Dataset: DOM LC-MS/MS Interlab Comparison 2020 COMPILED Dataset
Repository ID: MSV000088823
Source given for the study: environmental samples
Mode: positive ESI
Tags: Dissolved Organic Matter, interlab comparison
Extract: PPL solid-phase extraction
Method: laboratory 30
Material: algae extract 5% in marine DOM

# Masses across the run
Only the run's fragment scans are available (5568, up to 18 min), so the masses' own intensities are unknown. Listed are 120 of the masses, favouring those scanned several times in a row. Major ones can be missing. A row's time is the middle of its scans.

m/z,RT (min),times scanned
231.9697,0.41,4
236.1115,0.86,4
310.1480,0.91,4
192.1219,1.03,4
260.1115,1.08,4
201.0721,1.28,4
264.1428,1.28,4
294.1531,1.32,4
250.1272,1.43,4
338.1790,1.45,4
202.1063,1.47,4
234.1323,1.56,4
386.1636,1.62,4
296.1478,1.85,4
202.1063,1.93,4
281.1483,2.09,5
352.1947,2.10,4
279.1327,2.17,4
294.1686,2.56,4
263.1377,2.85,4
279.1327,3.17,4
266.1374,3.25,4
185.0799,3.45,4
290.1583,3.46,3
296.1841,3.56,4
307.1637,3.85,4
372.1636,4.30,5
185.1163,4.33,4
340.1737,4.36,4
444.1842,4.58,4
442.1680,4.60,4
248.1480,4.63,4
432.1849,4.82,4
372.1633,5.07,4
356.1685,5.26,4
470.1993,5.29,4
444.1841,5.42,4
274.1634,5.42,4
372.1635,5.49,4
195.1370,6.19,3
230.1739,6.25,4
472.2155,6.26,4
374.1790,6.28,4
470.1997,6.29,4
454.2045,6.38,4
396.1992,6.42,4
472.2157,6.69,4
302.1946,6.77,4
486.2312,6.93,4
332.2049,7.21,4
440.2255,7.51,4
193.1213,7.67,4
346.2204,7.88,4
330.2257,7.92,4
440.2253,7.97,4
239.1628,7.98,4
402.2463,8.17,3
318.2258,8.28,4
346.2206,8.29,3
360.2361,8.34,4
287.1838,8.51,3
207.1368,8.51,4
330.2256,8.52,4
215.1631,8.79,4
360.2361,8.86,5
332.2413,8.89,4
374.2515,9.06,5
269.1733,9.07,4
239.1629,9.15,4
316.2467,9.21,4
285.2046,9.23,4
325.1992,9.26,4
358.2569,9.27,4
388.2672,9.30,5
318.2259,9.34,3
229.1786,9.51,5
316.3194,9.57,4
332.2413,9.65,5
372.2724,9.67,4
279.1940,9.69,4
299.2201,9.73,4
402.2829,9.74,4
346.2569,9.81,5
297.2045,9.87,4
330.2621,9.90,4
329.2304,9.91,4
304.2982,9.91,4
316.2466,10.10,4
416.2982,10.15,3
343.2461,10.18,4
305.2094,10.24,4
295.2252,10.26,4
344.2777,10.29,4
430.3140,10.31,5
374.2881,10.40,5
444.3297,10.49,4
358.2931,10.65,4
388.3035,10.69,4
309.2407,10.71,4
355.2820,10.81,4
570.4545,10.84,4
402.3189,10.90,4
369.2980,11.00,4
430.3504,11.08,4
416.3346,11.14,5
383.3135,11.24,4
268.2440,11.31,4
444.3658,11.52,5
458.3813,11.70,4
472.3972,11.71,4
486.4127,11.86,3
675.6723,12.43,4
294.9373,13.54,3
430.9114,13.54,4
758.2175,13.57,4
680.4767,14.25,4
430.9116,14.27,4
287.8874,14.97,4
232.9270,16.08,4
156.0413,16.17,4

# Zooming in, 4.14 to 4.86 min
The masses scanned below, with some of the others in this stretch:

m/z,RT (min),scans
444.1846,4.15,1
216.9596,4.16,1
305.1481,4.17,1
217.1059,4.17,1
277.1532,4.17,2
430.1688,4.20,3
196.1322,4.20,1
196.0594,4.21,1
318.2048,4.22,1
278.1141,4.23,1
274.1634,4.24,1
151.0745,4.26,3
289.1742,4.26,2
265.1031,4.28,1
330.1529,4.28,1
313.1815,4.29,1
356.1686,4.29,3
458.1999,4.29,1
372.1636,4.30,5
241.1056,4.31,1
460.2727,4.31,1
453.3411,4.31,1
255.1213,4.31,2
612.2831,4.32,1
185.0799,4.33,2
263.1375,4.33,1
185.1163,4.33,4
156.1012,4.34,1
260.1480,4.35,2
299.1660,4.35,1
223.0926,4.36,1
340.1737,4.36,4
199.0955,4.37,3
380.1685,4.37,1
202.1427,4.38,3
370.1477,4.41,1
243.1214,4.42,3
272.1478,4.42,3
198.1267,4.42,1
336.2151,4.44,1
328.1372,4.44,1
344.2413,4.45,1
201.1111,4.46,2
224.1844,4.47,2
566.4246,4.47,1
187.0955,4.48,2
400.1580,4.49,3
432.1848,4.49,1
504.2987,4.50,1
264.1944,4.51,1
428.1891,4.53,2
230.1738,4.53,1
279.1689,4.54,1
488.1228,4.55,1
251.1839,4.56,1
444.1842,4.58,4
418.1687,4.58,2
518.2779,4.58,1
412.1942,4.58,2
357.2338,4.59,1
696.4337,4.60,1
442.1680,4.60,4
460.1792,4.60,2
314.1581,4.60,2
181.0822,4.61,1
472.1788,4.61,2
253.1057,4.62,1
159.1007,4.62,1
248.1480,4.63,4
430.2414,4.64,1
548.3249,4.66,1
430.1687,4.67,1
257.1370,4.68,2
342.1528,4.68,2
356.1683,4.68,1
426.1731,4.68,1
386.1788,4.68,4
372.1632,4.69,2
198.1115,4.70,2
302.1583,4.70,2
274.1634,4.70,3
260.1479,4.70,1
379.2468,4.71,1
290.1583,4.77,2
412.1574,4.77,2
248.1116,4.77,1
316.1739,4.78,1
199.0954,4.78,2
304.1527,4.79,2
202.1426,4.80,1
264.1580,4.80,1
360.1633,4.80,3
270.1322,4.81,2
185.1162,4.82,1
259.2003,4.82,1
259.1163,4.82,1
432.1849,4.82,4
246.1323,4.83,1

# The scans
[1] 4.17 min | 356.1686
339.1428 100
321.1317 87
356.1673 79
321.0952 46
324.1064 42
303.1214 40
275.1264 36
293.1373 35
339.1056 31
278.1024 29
Tentative composition C17H26NO7+. This ion alone may not settle the call.
Assigned peaks: 356.1673 = precursor | 339.1428 = C17H23O7+ (loss of NH3) | 321.1317 = C17H21O6+ (loss of H2O + NH3) | 303.1214 = C17H19O5+ (loss of 2 H2O + NH3) | 293.1373 = C16H21O5+ (loss of CH5NO2) | 275.1264 = C16H19O4+

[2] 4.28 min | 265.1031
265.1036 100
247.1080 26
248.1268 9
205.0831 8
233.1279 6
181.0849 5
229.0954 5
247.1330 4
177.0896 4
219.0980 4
Ion C12H18NaO5+, likely [M+Na]+ of C12H18O5; structure open.

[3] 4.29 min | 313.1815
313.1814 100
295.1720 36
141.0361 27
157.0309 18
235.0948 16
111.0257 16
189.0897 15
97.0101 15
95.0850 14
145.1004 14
Tentative composition C17H29O3S+. This scan alone may not settle the call.
Assigned peaks: 313.1814 = precursor | 295.1720 = C17H27O2S+ (loss of H2O) | 157.0309 = C7H9O2S+ (loss of C10H20O) | 145.1004 = C11H13+ | 141.0361 = C7H9OS+ (loss of C10H20O2) | 111.0257 = C6H7S+ | 97.0101 = C5H5S+ | 95.0850 = C7H11+

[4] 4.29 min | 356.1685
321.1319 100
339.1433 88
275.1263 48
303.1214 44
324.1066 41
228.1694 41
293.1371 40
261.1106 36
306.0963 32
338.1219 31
Mass differences fit H2O + NH3 to 321.1319.

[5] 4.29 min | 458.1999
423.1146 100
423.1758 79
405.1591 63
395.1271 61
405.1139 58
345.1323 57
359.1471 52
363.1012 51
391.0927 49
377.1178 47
Ion formula C21H32NO10+; adduct and structure open. This scan alone may not settle the call.

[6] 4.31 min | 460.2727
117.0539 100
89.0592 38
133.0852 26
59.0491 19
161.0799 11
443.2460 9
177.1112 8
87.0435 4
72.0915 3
Likely COC(=O)COCCOCCOCCOCCOCCOCCOCCOCCO (C19H38O11, [M+NH4]+). Likely class: Carboxylic acids and derivatives.
Assigned peaks: 443.2460 = C19H39O11+ (loss of NH3) | 177.1112 = C8H17O4+ from *CCOCCOCCOCCO | 161.0799 = C7H13O4+ | 133.0852 = C6H13O3+ from *CCOCCOCCO | 117.0539 = C5H9O3+ | 89.0592 = C4H9O2+ from *CCOCCO | 59.0491 = C3H7O+
Candidates for C19H38O11 [M+NH4]+, with the chance of each: 0.73 COC(=O)COCCOCCOCCOCCOCCOCCOCCOCCO | 0.05 O=C(O)CCOCCOCCOCCOCCOCCOCCOCCOCCO | 0.22 something else

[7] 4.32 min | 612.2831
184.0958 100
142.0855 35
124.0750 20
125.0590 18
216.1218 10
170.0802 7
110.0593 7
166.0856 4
Tentative composition C26H46NO15+. This scan alone may not settle the call.
Assigned peaks: 216.1218 = C10H18NO4+ | 184.0958 = C9H14NO3+ | 170.0802 = C8H12NO3+ | 166.0856 = C9H12NO2+ | 142.0855 = C7H12NO2+ | 125.0590 = C7H9O2+ | 124.0750 = C7H10NO+ | 110.0593 = C6H8NO+

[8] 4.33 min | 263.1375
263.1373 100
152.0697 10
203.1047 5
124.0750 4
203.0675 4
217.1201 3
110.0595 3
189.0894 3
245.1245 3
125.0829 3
Tentative composition C14H19N2O3+.
Assigned peaks: 263.1373 = precursor | 203.1047 = C13H15O2+ (loss of CH4N2O) | 189.0894 = C12H13O2+ (loss of C2H6N2O) | 152.0697 = C8H10NO2+ (loss of C6H9NO) | 124.0750 = C7H10NO+ (loss of C7H9NO2) | 110.0595 = C6H8NO+ (loss of C8H11NO2)

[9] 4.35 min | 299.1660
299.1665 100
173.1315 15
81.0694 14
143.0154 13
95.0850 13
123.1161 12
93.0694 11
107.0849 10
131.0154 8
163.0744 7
Tentative composition C16H27O3S+. This scan alone may not settle the call.
Assigned peaks: 299.1665 = precursor | 173.1315 = C13H17+ | 163.0744 = C10H11O2+ | 143.0154 = C6H7O2S+ (loss of C10H20O) | 131.0154 = C5H7O2S+ (loss of C11H20O) | 123.1161 = C9H15+ (loss of C7H12O3S) | 107.0849 = C8H11+ (loss of C8H16O3S) | 95.0850 = C7H11+ | 93.0694 = C7H9+ | 81.0694 = C6H9+

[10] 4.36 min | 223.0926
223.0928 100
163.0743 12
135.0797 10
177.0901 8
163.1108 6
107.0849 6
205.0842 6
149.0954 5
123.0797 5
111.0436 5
Ion C10H16NaO4+, likely [M+Na]+ of C10H16O4; structure open.
Assigned peaks: 223.0928 = precursor | 163.0743 = C10H11O2+ | 149.0954 = C10H13O+ | 135.0797 = C9H11O+ | 123.0797 = C8H11O+ (loss of C2H5NaO3) | 111.0436 = C6H7O2+ (loss of C4H9NaO2) | 107.0849 = C8H11+ (loss of C2H5NaO4)
Candidates for C10H16O4 [M+Na]+, with the chance of each: 0.09 Camphoric acid, CC1(C(=O)O)CCC(C(=O)O)C1(C)C | 0.91 something else

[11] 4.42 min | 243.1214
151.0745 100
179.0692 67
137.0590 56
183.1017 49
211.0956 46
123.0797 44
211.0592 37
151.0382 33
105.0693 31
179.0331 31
Ion C12H19O5+, likely [M+H]+ of C12H18O5; structure open.
Assigned peaks: 211.0956 = C11H15O4+ (loss of CH4O) | 179.0692 = C10H11O3+ | 151.0745 = C9H11O2+ (loss of C3H8O3) | 137.0590 = C8H9O2+ (loss of C4H10O3) | 123.0797 = C8H11O+ (loss of C4H8O4) | 105.0693 = C8H9+ (loss of C4H10O5)

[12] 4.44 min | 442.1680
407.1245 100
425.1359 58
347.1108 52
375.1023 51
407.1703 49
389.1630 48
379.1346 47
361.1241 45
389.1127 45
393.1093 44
Ion C20H28NO10+, likely [M+NH4]+ of C20H24O10; structure open.

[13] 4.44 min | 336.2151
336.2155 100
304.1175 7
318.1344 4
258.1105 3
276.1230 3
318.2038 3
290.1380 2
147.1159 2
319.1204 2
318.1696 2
Likely metal adduct ion.

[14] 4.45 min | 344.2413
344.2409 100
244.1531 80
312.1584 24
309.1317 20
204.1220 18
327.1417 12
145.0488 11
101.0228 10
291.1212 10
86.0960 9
Tentative composition C18H34NO5+.
Assigned peaks: 344.2409 = precursor | 244.1531 = C12H22NO4+ (loss of C6H12O) | 204.1220 = C9H18NO4+ (loss of C9H16O) | 145.0488 = C6H9O4+ (loss of C12H25NO) | 101.0228 = C4H5O3+ | 86.0960 = C5H12N+

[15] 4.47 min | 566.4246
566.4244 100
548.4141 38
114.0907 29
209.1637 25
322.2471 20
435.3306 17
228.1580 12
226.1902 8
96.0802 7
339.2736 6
[M+H]+ of C30H55N5O5; best candidate, uncertain: O=C1CCCCCNC(=O)CCCCCNC(=O)CCCCCNC(=O)CCCCCNC(=O)CCCCCN1.
Assigned peaks: 566.4244 = precursor | 548.4141 = C30H54N5O4+ (loss of H2O) | 435.3306 = C24H43N4O3+ (loss of C6H13NO2) | 339.2736 = C18H35N4O2+ | 322.2471 = C18H32N3O2+ | 228.1580 = C12H22NO3+ | 226.1902 = C12H24N3O+ | 209.1637 = C12H21N2O+ | 114.0907 = C6H12NO+ | 96.0802 = C6H10N+
Candidates for C30H55N5O5 [M+H]+, with the chance of each: 0.58 O=C1CCCCCNC(=O)CCCCCNC(=O)CCCCCNC(=O)CCCCCNC(=O)CCCCCN1 | 0.42 something else

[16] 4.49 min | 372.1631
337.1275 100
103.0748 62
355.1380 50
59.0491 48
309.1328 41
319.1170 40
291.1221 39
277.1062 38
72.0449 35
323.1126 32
Ion formula C17H26NO8+; adduct and structure open.

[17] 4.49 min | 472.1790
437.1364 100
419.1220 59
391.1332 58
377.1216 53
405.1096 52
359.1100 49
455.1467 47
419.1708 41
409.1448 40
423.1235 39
Ion formula C21H30NO11+; adduct and structure open.

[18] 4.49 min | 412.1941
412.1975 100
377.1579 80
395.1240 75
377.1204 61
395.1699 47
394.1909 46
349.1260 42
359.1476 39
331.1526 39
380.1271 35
Mass differences fit H2O + NH3 to 377.1579.

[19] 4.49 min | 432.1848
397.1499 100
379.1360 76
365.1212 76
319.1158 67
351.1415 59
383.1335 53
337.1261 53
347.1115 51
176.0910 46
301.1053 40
Ion formula C19H30NO10+; adduct and structure open.
Assigned peaks: 379.1360 = C19H23O8+ (loss of 2 H2O + NH3) | 365.1212 = C18H21O8+ | 351.1415 = C18H23O7+ | 347.1115 = C18H19O7+ | 337.1261 = C17H21O7+ | 319.1158 = C17H19O6+ | 301.1053 = C17H17O5+ | 176.0910 = C7H14NO4+

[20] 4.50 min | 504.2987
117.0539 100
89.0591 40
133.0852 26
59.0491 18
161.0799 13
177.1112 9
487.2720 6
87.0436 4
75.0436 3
Likely COC(=O)COCCOCCOCCOCCOCCOCCOCCOCCOCCO (C21H42O12, [M+NH4]+). Likely class: Carboxylic acids and derivatives.
Assigned peaks: 487.2720 = C21H43O12+ (loss of NH3) | 177.1112 = C8H17O4+ from *CCOCCOCCOCCO | 161.0799 = C7H13O4+ | 133.0852 = C6H13O3+ from *CCOCCOCCO | 117.0539 = C5H9O3+ | 89.0591 = C4H9O2+ from *CCOCCO | 59.0491 = C3H7O+
Candidates for C21H42O12 [M+NH4]+, with the chance of each: 0.78 COC(=O)COCCOCCOCCOCCOCCOCCOCCOCCOCCO | 0.22 something else

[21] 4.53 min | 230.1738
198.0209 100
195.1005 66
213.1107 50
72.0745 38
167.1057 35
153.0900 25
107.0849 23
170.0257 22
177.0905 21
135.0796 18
Ion formula C12H24NO3+; adduct and structure open.

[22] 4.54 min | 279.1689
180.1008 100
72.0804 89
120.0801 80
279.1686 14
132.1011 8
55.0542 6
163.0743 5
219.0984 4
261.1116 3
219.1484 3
Ion C15H23N2O3+, likely [M+H]+ of C15H22N2O3; structure open. Likely class: Carboxylic acids and derivatives.
Assigned peaks: 279.1686 = precursor | 180.1008 = C10H14NO2+ (loss of C5H9NO) | 163.0743 = C10H11O2+ (loss of C5H12N2O) | 132.1011 = C6H14NO2+ (loss of C9H9NO) | 120.0801 = C8H10N+ (loss of C7H13NO3) | 72.0804 = C4H10N+ | 55.0542 = C4H7+
Candidates for C15H22N2O3 [M+H]+, with the chance of each: 0.52 COC(=O)C(Cc1ccccc1)NC(=O)C(N)C(C)C | 0.08 methyl 2-(2-aminopentanoylamino)-3-phenylpropanoate, CCCC(N)C(=O)NC(Cc1ccccc1)C(=O)OC | 0.40 something else

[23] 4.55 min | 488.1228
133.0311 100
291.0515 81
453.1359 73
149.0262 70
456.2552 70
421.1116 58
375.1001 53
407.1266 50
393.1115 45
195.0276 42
Unassigned.

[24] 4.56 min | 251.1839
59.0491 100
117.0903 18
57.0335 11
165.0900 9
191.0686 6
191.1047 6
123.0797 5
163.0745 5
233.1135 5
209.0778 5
Ion C12H27O5+, likely [M+H]+ of C12H26O5; structure open. Likely class: Organooxygen compounds. This scan alone may not settle the call.
Assigned peaks: 123.0797 = C8H11O+ | 117.0903 = C6H13O2+ (loss of C6H14O3) | 59.0491 = C3H7O+ (loss of C9H20O4) | 57.0335 = C3H5O+
Candidates for C12H26O5 [M+H]+, with the chance of each: 0.48 Tetrapropylene glycol, CC(O)COC(C)COC(C)COC(C)CO | 0.06 CC(O)COCC(C)OC(C)COCC(C)O | 0.05 1-[2-[2-(2-hydroxypropoxy)propoxy]propoxy]propan-2-ol, CC(O)COCC(C)OCC(C)OCC(C)O | 0.03 3-[3-[3-(3-hydroxypropoxy)propoxy]propoxy]propan-1-ol, OCCCOCCCOCCCOCCCO | 0.38 something else

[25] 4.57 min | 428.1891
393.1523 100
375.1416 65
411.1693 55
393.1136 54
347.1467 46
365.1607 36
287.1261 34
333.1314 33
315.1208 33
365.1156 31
Mass differences fit H2O + NH3 to 393.1523.

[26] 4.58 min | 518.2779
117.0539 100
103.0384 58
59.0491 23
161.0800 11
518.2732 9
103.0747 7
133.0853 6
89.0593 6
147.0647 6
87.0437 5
[M+NH4]+ of C21H40O13; best candidate, uncertain: COC(=O)COCCOCCOCCOCCOCCOCCOCCOCCOCC(=O)O. Likely class: Carboxylic acids and derivatives.
Assigned peaks: 518.2732 = precursor | 161.0800 = C7H13O4+ | 147.0647 = C6H11O4+ | 133.0853 = C6H13O3+ | 117.0539 = C5H9O3+ | 103.0747 = C5H11O2+ | 103.0384 = C4H7O3+ | 89.0593 = C4H9O2+ | 87.0437 = C4H7O2+ | 59.0491 = C3H7O+
Candidates for C21H40O13 [M+NH4]+, with the chance of each: 0.63 COC(=O)COCCOCCOCCOCCOCCOCCOCCOCCOCC(=O)O | 0.37 something else

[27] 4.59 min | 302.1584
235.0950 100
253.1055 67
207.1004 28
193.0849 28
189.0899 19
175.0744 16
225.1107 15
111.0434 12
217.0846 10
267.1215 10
Ion C14H24NO6+, likely [M+NH4]+ of C14H20O6; structure open.
Assigned peaks: 267.1215 = C14H19O5+ (loss of H2O + NH3) | 253.1055 = C13H17O5+ | 235.0950 = C13H15O4+ | 225.1107 = C12H17O4+ (loss of C2H7NO2) | 217.0846 = C13H13O3+ | 207.1004 = C12H15O3+ | 193.0849 = C11H13O3+ | 189.0899 = C12H13O2+ | 175.0744 = C11H11O2+ | 111.0434 = C6H7O2+ (loss of C8H17NO4)

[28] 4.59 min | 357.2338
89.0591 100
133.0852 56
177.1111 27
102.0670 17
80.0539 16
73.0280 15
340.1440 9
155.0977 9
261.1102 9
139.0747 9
Fragments with one fitting formula: 139.0747 C8H11O2+, 133.0852 C6H13O3+, 89.0591 C4H9O2+, 73.0280 C3H5O2+. Possible markers: 133.0852 (polyethylene glycol unit), 89.0591 (polyethylene glycol unit).

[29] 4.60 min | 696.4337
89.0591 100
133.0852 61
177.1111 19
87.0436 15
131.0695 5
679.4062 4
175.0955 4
Likely HO-PEG15-OH, OCCOCCOCCOCCOCCOCCOCCOCCOCCOCCOCCOCCOCCOCCOCCO (C30H62O16, [M+NH4]+). Likely class: Organooxygen compounds.
Assigned peaks: 679.4062 = C30H63O16+ (loss of NH3) | 177.1111 = C8H17O4+ from *CCOCCOCCOCCO | 133.0852 = C6H13O3+ from *CCOCCOCCO | 131.0695 = C6H11O3+ | 89.0591 = C4H9O2+ from *CCOCCO | 87.0436 = C4H7O2+
Candidates for C30H62O16 [M+NH4]+, with the chance of each: 0.89 HO-PEG15-OH, OCCOCCOCCOCCOCCOCCOCCOCCOCCOCCOCCOCCOCCOCCOCCO | 0.11 something else

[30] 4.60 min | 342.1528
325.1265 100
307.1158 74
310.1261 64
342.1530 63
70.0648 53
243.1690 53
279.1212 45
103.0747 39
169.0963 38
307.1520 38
Ion formula C16H24NO7+; adduct and structure open.
Assigned peaks: 342.1530 = precursor | 325.1265 = C16H21O7+ (loss of NH3) | 310.1261 = C15H20NO6+ (loss of CH4O) | 307.1158 = C16H19O6+ (loss of H2O + NH3) | 279.1212 = C15H19O5+ (loss of CH5NO2) | 103.0747 = C5H11O2+

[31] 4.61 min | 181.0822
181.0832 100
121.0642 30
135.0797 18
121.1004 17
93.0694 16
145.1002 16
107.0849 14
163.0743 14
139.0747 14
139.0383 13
Tentative composition C8H14NaO3+.

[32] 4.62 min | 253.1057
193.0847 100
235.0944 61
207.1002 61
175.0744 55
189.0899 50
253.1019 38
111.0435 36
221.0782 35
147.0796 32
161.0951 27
Ion formula C13H17O5+; adduct and structure open.
Assigned peaks: 235.0944 = C13H15O4+ (loss of H2O) | 207.1002 = C12H15O3+ (loss of CH2O2) | 193.0847 = C11H13O3+ (loss of C2H4O2) | 189.0899 = C12H13O2+ (loss of CH2O2 + H2O) | 175.0744 = C11H11O2+ (loss of C2H6O3) | 161.0951 = C11H13O+ (loss of C2H4O4) | 147.0796 = C10H11O+ (loss of C3H6O4) | 111.0435 = C6H7O2+ (loss of C7H10O3)

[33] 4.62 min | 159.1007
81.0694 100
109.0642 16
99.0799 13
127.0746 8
Ion C8H15O3+, likely [M+H]+ of C8H14O3; structure open.
Assigned peaks: 127.0746 = C7H11O2+ (loss of CH4O) | 109.0642 = C7H9O+ | 99.0799 = C6H11O+ (loss of C2H4O2) | 81.0694 = C6H9+ (loss of C2H6O3)

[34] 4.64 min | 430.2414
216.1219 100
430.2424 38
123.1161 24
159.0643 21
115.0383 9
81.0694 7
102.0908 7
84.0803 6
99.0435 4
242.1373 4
[M+H]+ of C21H35NO8; best candidate, uncertain: COC(=O)CCC(=O)OCCN1C(C)(C)CC(OC(=O)CCC(=O)OC)CC1(C)C. Likely class: Carboxylic acids and derivatives.
Assigned peaks: 430.2424 = precursor | 242.1373 = C12H20NO4+ (loss of C9H16O4) | 216.1219 = C10H18NO4+ | 159.0643 = C7H11O4+ | 123.1161 = C9H15+ | 115.0383 = C5H7O3+ | 102.0908 = C5H12NO+ | 99.0435 = C5H7O2+ | 84.0803 = C5H10N+ | 81.0694 = C6H9+
Candidates for C21H35NO8 [M+H]+, with the chance of each: 0.66 COC(=O)CCC(=O)OCCN1C(C)(C)CC(OC(=O)CCC(=O)OC)CC1(C)C | 0.34 something else

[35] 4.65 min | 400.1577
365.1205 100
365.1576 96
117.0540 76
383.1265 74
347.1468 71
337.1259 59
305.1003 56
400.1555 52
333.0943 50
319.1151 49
Mass differences fit H2O + NH3 to 365.1205. Fragments with one fitting formula: 117.0540 C5H9O3+.

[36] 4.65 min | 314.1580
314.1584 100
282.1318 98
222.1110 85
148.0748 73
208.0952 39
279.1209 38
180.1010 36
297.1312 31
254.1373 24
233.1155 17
Ion formula C15H24NO6+; adduct and structure open.
Assigned peaks: 314.1584 = precursor | 297.1312 = C15H21O6+ (loss of NH3) | 282.1318 = C14H20NO5+ (loss of CH4O) | 279.1209 = C15H19O5+ (loss of H2O + NH3) | 254.1373 = C13H20NO4+ (loss of C2H4O2) | 233.1155 = C14H17O3+ | 222.1110 = C12H16NO3+ (loss of C3H8O3) | 208.0952 = C11H14NO3+ (loss of C4H10O3) | 180.1010 = C10H14NO2+ (loss of C5H10O4) | 148.0748 = C9H10NO+ (loss of C6H14O5)

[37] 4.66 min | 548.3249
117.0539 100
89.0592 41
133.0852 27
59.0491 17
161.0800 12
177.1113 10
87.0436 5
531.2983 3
Likely COC(=O)COCCOCCOCCOCCOCCOCCOCCOCCOCCOCCO (C23H46O13, [M+NH4]+). Likely class: Carboxylic acids and derivatives.
Assigned peaks: 177.1113 = C8H17O4+ from *CCOCCOCCOCCO | 161.0800 = C7H13O4+ | 133.0852 = C6H13O3+ from *CCOCCOCCO | 117.0539 = C5H9O3+ | 89.0592 = C4H9O2+ from *CCOCCO | 87.0436 = C4H7O2+ | 59.0491 = C3H7O+
Candidates for C23H46O13 [M+NH4]+, with the chance of each: 0.73 COC(=O)COCCOCCOCCOCCOCCOCCOCCOCCOCCOCCO | 0.04 O=C(O)CCOCCOCCOCCOCCOCCOCCOCCOCCOCCOCCO | 0.23 something else

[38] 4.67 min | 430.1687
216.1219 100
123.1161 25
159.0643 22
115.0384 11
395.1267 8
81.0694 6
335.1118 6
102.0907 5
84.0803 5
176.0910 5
Ion formula C19H28NO10+; adduct and structure open.
Assigned peaks: 216.1219 = C10H18NO4+ | 176.0910 = C7H14NO4+ | 159.0643 = C7H11O4+ | 123.1161 = C9H15+ | 115.0384 = C5H7O3+ | 81.0694 = C6H9+

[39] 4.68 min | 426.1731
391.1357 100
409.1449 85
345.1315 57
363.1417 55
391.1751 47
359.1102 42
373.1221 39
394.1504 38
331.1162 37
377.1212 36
Ion formula C20H28NO9+; adduct and structure open.
Assigned peaks: 391.1357 = C20H23O8+ (loss of H2O + NH3) | 377.1212 = C19H21O8+ | 363.1417 = C19H23O7+ (loss of CH5NO2) | 359.1102 = C19H19O7+ | 345.1315 = C19H21O6+ | 331.1162 = C18H19O6+

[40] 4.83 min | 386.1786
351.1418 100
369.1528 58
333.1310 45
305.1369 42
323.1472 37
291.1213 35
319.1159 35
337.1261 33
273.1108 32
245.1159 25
Ion C18H28NO8+, likely [M+NH4]+ of C18H24O8; structure open.
Assigned peaks: 369.1528 = C18H25O8+ (loss of NH3) | 351.1418 = C18H23O7+ (loss of H2O + NH3) | 337.1261 = C17H21O7+ | 333.1310 = C18H21O6+ (loss of 2 H2O + NH3) | 323.1472 = C17H23O6+ (loss of CH5NO2) | 319.1159 = C17H19O6+ | 305.1369 = C17H21O5+ | 291.1213 = C16H19O5+ | 273.1108 = C16H17O4+ | 245.1159 = C15H17O3+

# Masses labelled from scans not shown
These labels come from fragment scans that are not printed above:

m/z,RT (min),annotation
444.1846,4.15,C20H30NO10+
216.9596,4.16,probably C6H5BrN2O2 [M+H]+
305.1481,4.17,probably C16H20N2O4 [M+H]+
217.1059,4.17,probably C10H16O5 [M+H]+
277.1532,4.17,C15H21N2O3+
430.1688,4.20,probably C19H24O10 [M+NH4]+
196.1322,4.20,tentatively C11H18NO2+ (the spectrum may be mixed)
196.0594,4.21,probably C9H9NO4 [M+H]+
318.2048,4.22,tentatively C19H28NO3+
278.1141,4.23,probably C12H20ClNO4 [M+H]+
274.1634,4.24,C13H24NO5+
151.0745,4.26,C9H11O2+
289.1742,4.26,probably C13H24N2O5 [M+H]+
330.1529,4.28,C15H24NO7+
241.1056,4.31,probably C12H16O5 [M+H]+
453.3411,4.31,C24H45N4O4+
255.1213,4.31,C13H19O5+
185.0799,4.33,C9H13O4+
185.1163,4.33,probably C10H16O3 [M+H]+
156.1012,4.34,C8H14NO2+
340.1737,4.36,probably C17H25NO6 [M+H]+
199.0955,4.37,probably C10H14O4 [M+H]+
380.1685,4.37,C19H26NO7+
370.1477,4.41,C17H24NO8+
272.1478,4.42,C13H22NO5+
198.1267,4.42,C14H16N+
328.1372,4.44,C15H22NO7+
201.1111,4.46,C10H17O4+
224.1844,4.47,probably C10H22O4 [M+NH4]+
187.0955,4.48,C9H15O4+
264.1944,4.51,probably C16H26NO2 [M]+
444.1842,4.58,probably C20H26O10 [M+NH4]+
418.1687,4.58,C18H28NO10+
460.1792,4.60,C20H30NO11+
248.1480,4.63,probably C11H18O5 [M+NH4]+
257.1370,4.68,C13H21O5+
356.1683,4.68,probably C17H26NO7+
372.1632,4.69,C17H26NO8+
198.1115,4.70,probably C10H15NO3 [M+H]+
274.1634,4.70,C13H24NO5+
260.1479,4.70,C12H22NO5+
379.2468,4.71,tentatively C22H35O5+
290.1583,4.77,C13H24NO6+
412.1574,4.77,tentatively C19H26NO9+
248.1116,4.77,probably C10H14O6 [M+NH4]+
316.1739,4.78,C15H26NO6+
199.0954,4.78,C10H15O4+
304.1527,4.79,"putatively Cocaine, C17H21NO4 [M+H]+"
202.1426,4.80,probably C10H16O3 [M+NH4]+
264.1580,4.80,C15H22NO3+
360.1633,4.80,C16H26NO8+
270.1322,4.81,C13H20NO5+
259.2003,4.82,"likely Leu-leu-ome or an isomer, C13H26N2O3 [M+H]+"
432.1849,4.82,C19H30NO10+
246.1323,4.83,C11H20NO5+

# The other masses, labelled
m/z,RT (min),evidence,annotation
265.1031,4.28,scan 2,probably C12H18O5 [M+Na]+
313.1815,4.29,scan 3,tentatively C17H29O3S+
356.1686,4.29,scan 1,tentatively C17H26NO7+
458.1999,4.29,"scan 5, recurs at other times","probably C21H32NO10+ (perhaps background, or a peak's tail)"
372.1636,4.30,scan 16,probably C17H26NO8+
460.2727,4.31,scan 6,"likely COC(=O)COCCOCCOCCOCCOCCOCCOCCOCCO, C19H38O11 [M+NH4]+, usually a lab contaminant"
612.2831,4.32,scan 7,tentatively C26H46NO15+
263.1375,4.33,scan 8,tentatively C14H19N2O3+
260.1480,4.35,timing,probably [M+NH4]+ of the molecule that gives 243.1214 (C12H18O5)
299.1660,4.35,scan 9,tentatively C16H27O3S+
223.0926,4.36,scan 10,probably C10H16O4 [M+Na]+
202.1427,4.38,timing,probably [M+NH4]+ of the molecule that gives 185.1163 (C10H16O3)
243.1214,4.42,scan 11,probably C12H18O5 [M+H]+
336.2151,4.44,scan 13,probably a metal adduct ion
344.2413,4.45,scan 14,tentatively C18H34NO5+
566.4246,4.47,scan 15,"tentatively O=C1CCCCCNC(=O)CCCCCNC(=O)CCCCCNC(=O)CCCCCNC(=O)CCCCCN1, C30H55N5O5 [M+H]+, usually a lab contaminant"
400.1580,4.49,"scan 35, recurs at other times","not assigned (perhaps background, or a peak's tail)"
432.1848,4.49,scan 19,C19H30NO10+
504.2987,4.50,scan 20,"likely COC(=O)COCCOCCOCCOCCOCCOCCOCCOCCOCCO, C21H42O12 [M+NH4]+, usually a lab contaminant"
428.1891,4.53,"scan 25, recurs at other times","not assigned (perhaps background, or a peak's tail)"
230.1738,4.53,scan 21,probably C12H24NO3+
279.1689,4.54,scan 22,probably C15H22N2O3 [M+H]+
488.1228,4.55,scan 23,not assigned
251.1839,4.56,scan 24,probably C12H26O5 [M+H]+
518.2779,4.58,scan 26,"tentatively COC(=O)COCCOCCOCCOCCOCCOCCOCCOCCOCC(=O)O, C21H40O13 [M+NH4]+, usually a lab contaminant"
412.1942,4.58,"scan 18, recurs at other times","not assigned (perhaps background, or a peak's tail)"
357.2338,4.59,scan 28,not assigned
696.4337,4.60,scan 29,"likely HO-PEG15-OH, C30H62O16 [M+NH4]+, usually a lab contaminant"
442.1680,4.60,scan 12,probably C20H24O10 [M+NH4]+
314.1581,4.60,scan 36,C15H24NO6+
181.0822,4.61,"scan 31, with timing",probably [M+Na]+ of the molecule that gives 159.1007 (C8H14O3)
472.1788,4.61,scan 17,probably C21H30NO11+
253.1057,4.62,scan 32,C13H17O5+
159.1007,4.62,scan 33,probably C8H14O3 [M+H]+
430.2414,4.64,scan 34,"tentatively COC(=O)CCC(=O)OCCN1C(C)(C)CC(OC(=O)CCC(=O)OC)CC1(C)C, C21H35NO8 [M+H]+, usually a lab contaminant"
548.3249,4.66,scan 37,"likely COC(=O)COCCOCCOCCOCCOCCOCCOCCOCCOCCOCCO, C23H46O13 [M+NH4]+, usually a lab contaminant"
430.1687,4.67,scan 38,C19H28NO10+
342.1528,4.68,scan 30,C16H24NO7+
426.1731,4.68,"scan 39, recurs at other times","C20H28NO9+ (perhaps background, or a peak's tail)"
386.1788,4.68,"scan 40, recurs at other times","probably C18H24O8 [M+NH4]+ (perhaps background, or a peak's tail)"
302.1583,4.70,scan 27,probably C14H20O6 [M+NH4]+
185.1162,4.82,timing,probably [M+H]+ of the molecule that gives 202.1426 (C10H16O3)
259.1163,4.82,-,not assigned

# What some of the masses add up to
- At 4.33 min, 2 masses probably come from one molecule, C10H16O3: 185.1163 [M+H]+ and 202.1427 [M+NH4]+.
- At 4.42 min, 2 masses probably come from one molecule, C12H18O5: 243.1214 [M+H]+ and 260.1480 [M+NH4]+.
- At 4.62 min, 2 masses probably come from one molecule, C8H14O3: 159.1007 [M+H]+ and 181.0822 [M+Na]+.
- At 4.80 min, 2 masses probably come from one molecule, C10H16O3: 202.1426 [M+NH4]+ and 185.1162 [M+H]+.